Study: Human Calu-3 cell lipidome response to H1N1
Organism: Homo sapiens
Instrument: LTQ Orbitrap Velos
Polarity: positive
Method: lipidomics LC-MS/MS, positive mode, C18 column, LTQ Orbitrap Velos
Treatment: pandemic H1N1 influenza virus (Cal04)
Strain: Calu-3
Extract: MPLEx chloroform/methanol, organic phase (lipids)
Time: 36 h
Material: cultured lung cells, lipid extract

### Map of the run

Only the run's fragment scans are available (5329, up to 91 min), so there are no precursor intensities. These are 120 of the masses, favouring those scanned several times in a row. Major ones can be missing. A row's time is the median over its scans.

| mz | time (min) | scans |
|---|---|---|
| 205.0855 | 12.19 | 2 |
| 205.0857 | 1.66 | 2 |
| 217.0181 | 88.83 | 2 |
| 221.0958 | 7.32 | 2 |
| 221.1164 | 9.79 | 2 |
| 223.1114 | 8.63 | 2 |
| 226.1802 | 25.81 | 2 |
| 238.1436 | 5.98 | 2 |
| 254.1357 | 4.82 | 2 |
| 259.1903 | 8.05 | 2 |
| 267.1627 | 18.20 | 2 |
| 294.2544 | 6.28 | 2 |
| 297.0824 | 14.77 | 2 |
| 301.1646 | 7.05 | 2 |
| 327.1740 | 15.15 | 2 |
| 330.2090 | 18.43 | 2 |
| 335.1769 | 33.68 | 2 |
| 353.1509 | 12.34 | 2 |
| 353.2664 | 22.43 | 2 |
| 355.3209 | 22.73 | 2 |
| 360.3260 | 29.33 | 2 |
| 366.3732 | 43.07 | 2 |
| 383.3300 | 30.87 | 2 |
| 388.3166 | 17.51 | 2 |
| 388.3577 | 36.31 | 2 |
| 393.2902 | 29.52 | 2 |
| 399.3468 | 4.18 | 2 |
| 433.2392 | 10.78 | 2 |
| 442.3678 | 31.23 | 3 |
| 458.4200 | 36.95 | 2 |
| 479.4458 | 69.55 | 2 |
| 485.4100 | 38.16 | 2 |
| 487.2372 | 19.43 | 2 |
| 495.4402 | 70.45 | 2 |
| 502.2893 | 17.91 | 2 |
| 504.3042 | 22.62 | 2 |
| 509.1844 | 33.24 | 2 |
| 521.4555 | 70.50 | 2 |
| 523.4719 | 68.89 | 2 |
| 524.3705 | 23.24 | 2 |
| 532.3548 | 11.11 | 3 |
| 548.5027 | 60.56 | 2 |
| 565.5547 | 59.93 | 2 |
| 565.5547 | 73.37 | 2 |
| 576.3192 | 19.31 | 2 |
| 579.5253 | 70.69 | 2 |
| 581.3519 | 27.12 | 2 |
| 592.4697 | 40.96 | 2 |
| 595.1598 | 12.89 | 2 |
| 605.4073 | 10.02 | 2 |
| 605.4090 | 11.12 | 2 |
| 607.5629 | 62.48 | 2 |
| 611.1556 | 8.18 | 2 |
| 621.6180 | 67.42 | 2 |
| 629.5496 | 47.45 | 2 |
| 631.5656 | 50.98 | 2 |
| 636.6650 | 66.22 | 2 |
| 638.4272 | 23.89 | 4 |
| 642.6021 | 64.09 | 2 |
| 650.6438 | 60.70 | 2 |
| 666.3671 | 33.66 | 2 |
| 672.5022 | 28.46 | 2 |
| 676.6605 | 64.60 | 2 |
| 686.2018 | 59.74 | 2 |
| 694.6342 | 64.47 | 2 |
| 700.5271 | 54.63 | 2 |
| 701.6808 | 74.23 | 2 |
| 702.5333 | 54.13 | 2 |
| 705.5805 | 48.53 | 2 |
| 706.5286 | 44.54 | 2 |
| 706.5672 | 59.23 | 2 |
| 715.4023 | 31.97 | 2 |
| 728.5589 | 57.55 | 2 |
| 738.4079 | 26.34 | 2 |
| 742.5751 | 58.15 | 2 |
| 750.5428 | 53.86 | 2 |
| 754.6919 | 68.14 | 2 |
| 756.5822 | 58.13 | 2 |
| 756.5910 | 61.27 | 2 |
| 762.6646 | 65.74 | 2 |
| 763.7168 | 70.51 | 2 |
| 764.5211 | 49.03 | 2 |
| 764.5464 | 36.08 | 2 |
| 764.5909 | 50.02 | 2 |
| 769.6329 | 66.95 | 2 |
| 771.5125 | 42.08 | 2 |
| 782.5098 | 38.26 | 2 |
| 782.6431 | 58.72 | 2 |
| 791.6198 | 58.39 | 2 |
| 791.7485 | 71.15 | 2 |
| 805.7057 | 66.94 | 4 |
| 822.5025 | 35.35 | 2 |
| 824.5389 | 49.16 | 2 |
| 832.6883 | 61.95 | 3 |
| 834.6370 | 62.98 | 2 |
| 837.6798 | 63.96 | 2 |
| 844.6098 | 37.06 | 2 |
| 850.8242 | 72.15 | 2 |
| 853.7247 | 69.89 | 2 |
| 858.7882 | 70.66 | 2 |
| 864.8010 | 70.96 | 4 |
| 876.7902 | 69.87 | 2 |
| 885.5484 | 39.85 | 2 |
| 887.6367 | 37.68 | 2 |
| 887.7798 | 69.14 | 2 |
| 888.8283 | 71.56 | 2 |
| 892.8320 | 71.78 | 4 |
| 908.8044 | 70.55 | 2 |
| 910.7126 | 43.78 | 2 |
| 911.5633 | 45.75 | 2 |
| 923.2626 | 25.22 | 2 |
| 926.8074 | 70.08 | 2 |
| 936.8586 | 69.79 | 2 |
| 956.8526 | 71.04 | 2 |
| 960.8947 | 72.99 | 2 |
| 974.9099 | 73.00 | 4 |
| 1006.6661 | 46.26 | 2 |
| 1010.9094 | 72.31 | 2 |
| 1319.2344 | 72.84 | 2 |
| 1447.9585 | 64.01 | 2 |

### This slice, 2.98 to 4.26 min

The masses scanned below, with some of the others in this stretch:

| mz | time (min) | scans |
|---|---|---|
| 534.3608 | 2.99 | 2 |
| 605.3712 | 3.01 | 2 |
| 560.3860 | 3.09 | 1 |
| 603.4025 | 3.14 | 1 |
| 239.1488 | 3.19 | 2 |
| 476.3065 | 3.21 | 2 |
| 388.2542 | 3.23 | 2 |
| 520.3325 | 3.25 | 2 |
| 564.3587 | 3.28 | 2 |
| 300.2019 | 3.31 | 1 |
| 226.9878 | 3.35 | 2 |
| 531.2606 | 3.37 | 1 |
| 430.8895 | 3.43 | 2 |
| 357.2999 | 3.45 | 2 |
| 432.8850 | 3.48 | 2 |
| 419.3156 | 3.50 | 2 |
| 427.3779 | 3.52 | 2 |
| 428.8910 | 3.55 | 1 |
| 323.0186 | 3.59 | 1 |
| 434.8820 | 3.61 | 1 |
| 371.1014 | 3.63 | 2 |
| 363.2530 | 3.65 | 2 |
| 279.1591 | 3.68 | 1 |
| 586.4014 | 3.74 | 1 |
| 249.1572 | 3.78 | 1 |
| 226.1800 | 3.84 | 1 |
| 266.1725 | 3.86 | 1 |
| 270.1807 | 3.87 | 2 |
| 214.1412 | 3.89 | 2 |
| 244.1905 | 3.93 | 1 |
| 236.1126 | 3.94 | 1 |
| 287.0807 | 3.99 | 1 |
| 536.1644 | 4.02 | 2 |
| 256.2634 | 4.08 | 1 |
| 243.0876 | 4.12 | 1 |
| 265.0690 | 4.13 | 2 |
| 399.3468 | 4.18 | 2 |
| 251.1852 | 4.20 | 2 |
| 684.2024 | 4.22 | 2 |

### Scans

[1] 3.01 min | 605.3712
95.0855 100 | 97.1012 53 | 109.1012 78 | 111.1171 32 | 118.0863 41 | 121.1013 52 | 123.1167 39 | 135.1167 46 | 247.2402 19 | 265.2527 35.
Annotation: Low-mass fragments fit 135.1167 C10H15+, 123.1167 C9H15+, 121.1013 C9H13+, 118.0863 C5H12NO2+, 111.1171 C8H15+, 109.1012 C8H13+, 97.1012 C7H13+, 95.0855 C7H11+.

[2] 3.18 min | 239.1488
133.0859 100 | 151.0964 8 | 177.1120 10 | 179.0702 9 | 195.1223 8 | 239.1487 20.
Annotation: C10H22O6, seen as [M+H]+; assigned to pentaethylene glycol, OCCOCCOCCOCCOCCO. Class: Organooxygen compounds.
Ranked candidates for C10H22O6 [M+H]+: pentaethylene glycol, OCCOCCOCCOCCOCCO (0.93); other (0.07)
Peaks: 133.0859 = C6H13O3+ (*CCOCCOCCO); 151.0964 = C6H15O4+ (*OCCOCCOCCO); 177.1120 = C8H17O4+ (*CCOCCOCCOCCO); 195.1223 = C8H19O5+; 239.1487 = C10H23O6+ precursor

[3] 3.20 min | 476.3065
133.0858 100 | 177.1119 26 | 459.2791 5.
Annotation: [M+NH4]+ of C20H42O11, probably decaethylene glycol, OCCOCCOCCOCCOCCOCCOCCOCCOCCOCCO. Class: Organooxygen compounds.
Ranked candidates for C20H42O11 [M+NH4]+: decaethylene glycol, OCCOCCOCCOCCOCCOCCOCCOCCOCCOCCO (0.87); other (0.13)
Peaks: 133.0858 = C6H13O3+ (*CCOCCOCCO); 177.1119 = C8H17O4+ (*CCOCCOCCOCCO); 459.2791 = C20H43O11+

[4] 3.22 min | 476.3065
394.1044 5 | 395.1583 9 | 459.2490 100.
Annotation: Composition C20H46NO11+; not identified further. A better scan would help confirm this. Some main peaks are unassigned, so the spectrum may be mixed.

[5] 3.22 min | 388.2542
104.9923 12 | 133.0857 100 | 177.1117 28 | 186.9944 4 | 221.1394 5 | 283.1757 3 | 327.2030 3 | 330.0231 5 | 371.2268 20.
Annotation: [M+NH4]+ of C16H34O9, probably Octaethylene glycol, OCCOCCOCCOCCOCCOCCOCCOCCO. Class: Organooxygen compounds.
Ranked candidates for C16H34O9 [M+NH4]+: Octaethylene glycol, OCCOCCOCCOCCOCCOCCOCCOCCO (0.80); other (0.20)
Peaks: 133.0857 = C6H13O3+ (*CCOCCOCCO); 177.1117 = C8H17O4+ (*CCOCCOCCOCCO); 371.2268 = C16H35O9+

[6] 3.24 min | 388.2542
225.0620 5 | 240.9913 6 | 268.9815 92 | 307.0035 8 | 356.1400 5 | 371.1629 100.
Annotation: Composition C16H38NO9+; not identified further. A better scan would help confirm this. Some main peaks are unassigned, so the spectrum may be mixed.

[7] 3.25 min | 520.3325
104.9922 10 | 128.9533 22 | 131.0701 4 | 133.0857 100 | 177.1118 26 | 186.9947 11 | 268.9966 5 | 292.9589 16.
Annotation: Tentatively undecaethylene glycol, OCCOCCOCCOCCOCCOCCOCCOCCOCCOCCOCCO (C22H46O12, [M+NH4]+). A better scan would help confirm this.
Ranked candidates for C22H46O12 [M+NH4]+: undecaethylene glycol, OCCOCCOCCOCCOCCOCCOCCOCCOCCOCCOCCO (0.66); other (0.34)
Peaks: 131.0701 = C6H11O3+; 133.0857 = C6H13O3+; 177.1118 = C8H17O4+

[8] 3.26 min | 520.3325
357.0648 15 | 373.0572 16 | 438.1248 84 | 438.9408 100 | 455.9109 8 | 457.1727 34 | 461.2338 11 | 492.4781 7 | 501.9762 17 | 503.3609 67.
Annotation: Ion formula probably C22H50NO12+. A better scan would help confirm this. Some main peaks are unassigned, so the spectrum may be mixed.

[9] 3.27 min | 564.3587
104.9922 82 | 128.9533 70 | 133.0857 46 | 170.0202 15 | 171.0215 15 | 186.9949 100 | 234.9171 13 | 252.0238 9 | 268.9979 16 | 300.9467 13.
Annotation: Composition C24H54NO13+; not identified further. A better scan would help confirm this.

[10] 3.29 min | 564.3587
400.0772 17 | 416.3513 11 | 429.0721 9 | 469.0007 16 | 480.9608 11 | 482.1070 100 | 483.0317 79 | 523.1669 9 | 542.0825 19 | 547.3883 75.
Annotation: Composition C24H54NO13+; not identified further. A better scan would help confirm this. Some main peaks are unassigned, so the spectrum may be mixed.

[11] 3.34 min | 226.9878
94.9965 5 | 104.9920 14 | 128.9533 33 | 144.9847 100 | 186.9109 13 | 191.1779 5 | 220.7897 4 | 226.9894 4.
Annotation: Probably not a sample metabolite as such: salt cluster ion, C4H7O5Na4+.

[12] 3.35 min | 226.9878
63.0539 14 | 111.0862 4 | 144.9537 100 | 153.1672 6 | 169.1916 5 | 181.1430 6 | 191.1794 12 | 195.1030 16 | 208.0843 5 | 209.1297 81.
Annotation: Probably not a sample metabolite as such: salt cluster ion, C4H7O5Na4+. A better scan would help confirm this.

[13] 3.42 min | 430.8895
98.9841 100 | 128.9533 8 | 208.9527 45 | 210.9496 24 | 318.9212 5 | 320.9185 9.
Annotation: Reads as inorganic or metal-containing ion.

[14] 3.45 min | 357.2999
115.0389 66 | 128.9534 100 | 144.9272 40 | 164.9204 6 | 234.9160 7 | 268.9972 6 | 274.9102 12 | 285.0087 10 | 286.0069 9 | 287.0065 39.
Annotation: Ion C21H41O4+, likely [M+H]+ of C21H40O4; structure open. Some main peaks are unassigned, so the spectrum may be mixed.

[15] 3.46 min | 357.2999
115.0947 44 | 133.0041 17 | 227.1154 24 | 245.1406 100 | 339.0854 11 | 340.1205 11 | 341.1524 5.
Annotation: Ion formula probably C21H41O4+. A better scan would help confirm this. Some main peaks are unassigned, so the spectrum may be mixed.

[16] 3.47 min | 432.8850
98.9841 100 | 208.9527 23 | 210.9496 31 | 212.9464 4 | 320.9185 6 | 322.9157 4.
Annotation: Reads as inorganic or metal-containing ion.

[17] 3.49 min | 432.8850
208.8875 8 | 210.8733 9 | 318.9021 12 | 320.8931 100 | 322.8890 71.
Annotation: Reads as inorganic or metal-containing ion. A better scan would help confirm this.

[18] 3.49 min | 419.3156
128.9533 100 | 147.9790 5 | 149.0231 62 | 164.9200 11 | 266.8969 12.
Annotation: Ion formula probably C26H43O4+. Some main peaks are unassigned, so the spectrum may be mixed.

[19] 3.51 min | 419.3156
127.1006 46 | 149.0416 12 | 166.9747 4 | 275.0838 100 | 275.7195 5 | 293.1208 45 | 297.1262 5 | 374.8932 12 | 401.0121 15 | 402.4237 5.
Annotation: Ion formula probably C26H43O4+. A better scan would help confirm this. Some main peaks are unassigned, so the spectrum may be mixed.

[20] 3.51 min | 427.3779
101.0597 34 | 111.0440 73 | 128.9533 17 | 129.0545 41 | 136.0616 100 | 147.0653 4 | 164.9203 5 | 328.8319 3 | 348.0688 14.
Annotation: Low-mass fragments fit 129.0545 C6H9O3+, 111.0440 C6H7O2+, 101.0597 C5H9O2+.

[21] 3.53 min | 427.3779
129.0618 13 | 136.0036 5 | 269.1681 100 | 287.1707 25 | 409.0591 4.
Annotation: Composition C26H51O4+; not identified further. A better scan would help confirm this. Some main peaks are unassigned, so the spectrum may be mixed.

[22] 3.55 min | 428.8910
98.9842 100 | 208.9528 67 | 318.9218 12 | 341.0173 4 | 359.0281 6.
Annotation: [M+H]+ of C9H15Cl6O4P; probably Tris(1,3-dichloro-2-propyl) phosphate, O=P(OC(CCl)CCl)(OC(CCl)CCl)OC(CCl)CCl or a near isomer. Class: Organic phosphoric acids and derivatives.
Ranked candidates for C9H15Cl6O4P [M+H]+: Tris(1,3-dichloro-2-propyl) phosphate, O=P(OC(CCl)CCl)(OC(CCl)CCl)OC(CCl)CCl (0.40); other (0.60)
Peaks: 208.9528 = C3H8Cl2O4P+

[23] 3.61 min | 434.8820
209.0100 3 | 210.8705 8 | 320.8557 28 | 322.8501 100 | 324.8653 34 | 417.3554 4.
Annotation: Reads as inorganic or metal-containing ion. A better scan would help confirm this.

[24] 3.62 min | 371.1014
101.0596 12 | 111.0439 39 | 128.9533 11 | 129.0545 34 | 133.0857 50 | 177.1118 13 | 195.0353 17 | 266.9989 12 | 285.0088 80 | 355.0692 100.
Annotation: Reads as siloxane background ion.

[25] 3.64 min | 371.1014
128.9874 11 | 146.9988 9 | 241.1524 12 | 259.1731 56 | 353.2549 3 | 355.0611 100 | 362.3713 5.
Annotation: Reads as siloxane background ion. A better scan would help confirm this.

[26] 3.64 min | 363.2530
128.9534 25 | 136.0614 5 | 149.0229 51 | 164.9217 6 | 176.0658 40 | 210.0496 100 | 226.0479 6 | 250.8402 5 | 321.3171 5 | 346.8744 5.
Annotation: Ion formula probably C22H35O4+. Some main peaks are unassigned, so the spectrum may be mixed.

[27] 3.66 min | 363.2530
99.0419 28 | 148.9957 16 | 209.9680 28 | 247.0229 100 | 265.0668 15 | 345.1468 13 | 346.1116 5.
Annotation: Ion formula probably C22H35O4+. A better scan would help confirm this. Some main peaks are unassigned, so the spectrum may be mixed.

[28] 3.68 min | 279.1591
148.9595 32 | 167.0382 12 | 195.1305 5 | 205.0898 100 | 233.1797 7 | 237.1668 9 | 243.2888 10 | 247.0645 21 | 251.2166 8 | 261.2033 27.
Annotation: Ion formula probably C16H23O4+. Some main peaks are unassigned, so the spectrum may be mixed.

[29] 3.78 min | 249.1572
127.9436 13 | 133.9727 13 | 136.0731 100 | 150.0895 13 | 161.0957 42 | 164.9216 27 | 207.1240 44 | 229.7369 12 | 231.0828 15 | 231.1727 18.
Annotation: Composition C12H22N2NaO2+; not identified further. A better scan would help confirm this.
Peaks: 136.0731 = C6H11NNaO+; 150.0895 = C7H13NNaO+; 161.0957 = C11H13O+

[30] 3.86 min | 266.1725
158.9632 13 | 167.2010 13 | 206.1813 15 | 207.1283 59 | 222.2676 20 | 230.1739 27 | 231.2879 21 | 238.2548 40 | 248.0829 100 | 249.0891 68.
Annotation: Ion formula probably C13H25NNaO3+. Another ion of the same compound would help confirm this. Some main peaks are unassigned, so the spectrum may be mixed.

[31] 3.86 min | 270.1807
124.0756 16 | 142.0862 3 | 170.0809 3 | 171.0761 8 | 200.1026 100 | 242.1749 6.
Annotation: Ranked ion formulas (unconfirmed): C13H24N3O3+, score 0.81. The first would be C13H23N3O3 as [M+H]+. Assuming C13H24N3O3+: fragments: 200.1026 C8H14N3O3+, 171.0761 C7H11N2O3+, 124.0756 C7H10NO+.

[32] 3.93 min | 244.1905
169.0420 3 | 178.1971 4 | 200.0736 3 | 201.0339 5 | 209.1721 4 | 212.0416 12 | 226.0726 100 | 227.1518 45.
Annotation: Ion formula probably C13H26NO3+. Some main peaks are unassigned, so the spectrum may be mixed.

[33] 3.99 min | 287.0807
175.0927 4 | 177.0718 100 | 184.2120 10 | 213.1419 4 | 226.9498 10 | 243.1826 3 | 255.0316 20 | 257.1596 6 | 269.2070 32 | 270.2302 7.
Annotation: Ion formula probably C9H21O6P2+. Some main peaks are unassigned, so the spectrum may be mixed.

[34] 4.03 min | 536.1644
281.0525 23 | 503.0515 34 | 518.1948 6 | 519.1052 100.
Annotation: Reads as siloxane background ion. A better scan would help confirm this.

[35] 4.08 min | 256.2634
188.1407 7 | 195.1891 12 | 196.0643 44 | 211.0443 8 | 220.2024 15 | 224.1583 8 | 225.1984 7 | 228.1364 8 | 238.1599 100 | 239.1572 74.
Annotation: Ion formula probably C16H34NO+. Some main peaks are unassigned, so the spectrum may be mixed.

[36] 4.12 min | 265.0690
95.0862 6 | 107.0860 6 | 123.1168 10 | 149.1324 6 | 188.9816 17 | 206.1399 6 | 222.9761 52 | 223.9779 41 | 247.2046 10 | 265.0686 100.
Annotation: Low-mass fragments fit 107.0860 C8H11+, 95.0862 C7H11+.

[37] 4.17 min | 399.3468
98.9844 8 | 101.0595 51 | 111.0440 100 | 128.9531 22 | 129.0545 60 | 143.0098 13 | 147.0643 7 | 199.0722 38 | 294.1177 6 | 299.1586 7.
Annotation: Ion C24H47O4+, likely [M+H]+ of C24H46O4; structure open. Class: Fatty Acyls.
Ranked candidates for C24H46O4 [M+H]+: bis(7-methyloctyl) hexanedioate, CC(C)CCCCCCOC(=O)CCCCC(=O)OCCCCCCC(C)C (0.16); 6-octadecoxy-6-oxohexanoic acid, CCCCCCCCCCCCCCCCCCOC(=O)CCCCC(=O)O (0.04); other (0.80)
Peaks: 101.0595 = C5H9O2+; 111.0440 = C6H7O2+; 129.0545 = C6H9O3+; 147.0643 = C6H11O4+

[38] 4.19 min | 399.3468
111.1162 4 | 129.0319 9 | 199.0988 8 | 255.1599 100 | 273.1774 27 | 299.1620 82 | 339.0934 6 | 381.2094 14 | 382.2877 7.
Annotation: Composition C24H47O4+; not identified further. A better scan would help confirm this. Some main peaks are unassigned, so the spectrum may be mixed.

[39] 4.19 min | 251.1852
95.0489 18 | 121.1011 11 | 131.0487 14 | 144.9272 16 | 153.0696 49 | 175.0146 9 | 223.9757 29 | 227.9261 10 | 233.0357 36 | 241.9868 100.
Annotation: Composition C12H27O5+; not identified further. A better scan would help confirm this.

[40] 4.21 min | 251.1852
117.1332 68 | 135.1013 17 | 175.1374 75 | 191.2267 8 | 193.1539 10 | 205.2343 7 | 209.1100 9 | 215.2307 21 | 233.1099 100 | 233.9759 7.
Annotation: Composition C12H27O5+; not identified further. A better scan would help confirm this. Some main peaks are unassigned, so the spectrum may be mixed.

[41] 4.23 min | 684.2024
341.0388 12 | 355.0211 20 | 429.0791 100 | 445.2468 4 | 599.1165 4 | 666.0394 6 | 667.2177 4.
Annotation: Reads as siloxane background ion. A better scan would help confirm this.

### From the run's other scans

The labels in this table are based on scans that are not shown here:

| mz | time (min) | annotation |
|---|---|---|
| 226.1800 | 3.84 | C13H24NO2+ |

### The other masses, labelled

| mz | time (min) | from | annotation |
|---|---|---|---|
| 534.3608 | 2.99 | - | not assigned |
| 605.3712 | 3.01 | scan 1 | not assigned |
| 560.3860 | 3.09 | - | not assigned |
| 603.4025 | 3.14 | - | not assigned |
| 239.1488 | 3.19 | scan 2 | pentaethylene glycol, C10H22O6 [M+H]+, usually a lab contaminant |
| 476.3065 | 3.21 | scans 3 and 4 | likely decaethylene glycol, C20H42O11 [M+NH4]+, usually a lab contaminant |
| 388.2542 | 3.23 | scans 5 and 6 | likely Octaethylene glycol, C16H34O9 [M+NH4]+, usually a lab contaminant |
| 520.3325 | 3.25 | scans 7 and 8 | tentatively undecaethylene glycol, C22H46O12 [M+NH4]+, usually a lab contaminant |
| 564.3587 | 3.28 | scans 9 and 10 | probably C24H54NO13+ |
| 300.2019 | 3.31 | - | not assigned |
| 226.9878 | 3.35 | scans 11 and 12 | probably a salt cluster ion |
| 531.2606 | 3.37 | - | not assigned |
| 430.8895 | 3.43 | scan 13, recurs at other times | probably an inorganic or metal-containing ion (perhaps background, or a peak's tail) |
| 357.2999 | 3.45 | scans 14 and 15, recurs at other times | probably C21H40O4 [M+H]+ (the spectrum may be mixed) (perhaps background, or a peak's tail) |
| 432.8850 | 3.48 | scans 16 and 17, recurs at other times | probably an inorganic or metal-containing ion (perhaps background, or a peak's tail) |
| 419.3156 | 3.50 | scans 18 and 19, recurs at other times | tentatively C26H43O4+ (the spectrum may be mixed) (perhaps background, or a peak's tail) |
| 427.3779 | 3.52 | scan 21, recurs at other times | probably C26H51O4+ (the spectrum may be mixed) (perhaps background, or a peak's tail) |
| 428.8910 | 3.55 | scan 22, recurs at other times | likely Tris(1,3-dichloro-2-propyl) phosphate or an isomer, C9H15Cl6O4P [M+H]+, usually a lab contaminant (perhaps background, or a peak's tail) |
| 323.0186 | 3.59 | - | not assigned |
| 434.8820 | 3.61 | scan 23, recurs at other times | probably an inorganic or metal-containing ion (perhaps background, or a peak's tail) |
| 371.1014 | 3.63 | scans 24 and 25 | probably a siloxane background ion |
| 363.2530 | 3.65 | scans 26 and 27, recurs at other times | tentatively C22H35O4+ (the spectrum may be mixed) (perhaps background, or a peak's tail) |
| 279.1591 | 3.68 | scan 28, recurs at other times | tentatively C16H23O4+ (the spectrum may be mixed) (perhaps background, or a peak's tail) |
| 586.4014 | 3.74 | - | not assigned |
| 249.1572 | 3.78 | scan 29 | probably C12H22N2NaO2+ |
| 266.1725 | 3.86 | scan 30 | tentatively C13H25NNaO3+ (the spectrum may be mixed) |
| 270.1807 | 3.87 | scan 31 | not assigned |
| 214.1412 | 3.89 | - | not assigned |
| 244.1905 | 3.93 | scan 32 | tentatively C13H26NO3+ (the spectrum may be mixed) |
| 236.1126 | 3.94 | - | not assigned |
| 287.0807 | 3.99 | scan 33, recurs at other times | tentatively C9H21O6P2+ (the spectrum may be mixed) (perhaps background, or a peak's tail) |
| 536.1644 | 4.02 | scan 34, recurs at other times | probably a siloxane background ion (perhaps background, or a peak's tail) |
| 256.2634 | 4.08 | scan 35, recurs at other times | tentatively C16H34NO+ (the spectrum may be mixed) (perhaps background, or a peak's tail) |
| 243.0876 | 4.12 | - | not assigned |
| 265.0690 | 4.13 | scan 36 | not assigned |
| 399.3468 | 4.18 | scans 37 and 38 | probably C24H46O4 [M+H]+ |
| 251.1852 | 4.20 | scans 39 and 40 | probably C12H27O5+ |
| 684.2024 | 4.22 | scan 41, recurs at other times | probably a siloxane background ion (perhaps background, or a peak's tail) |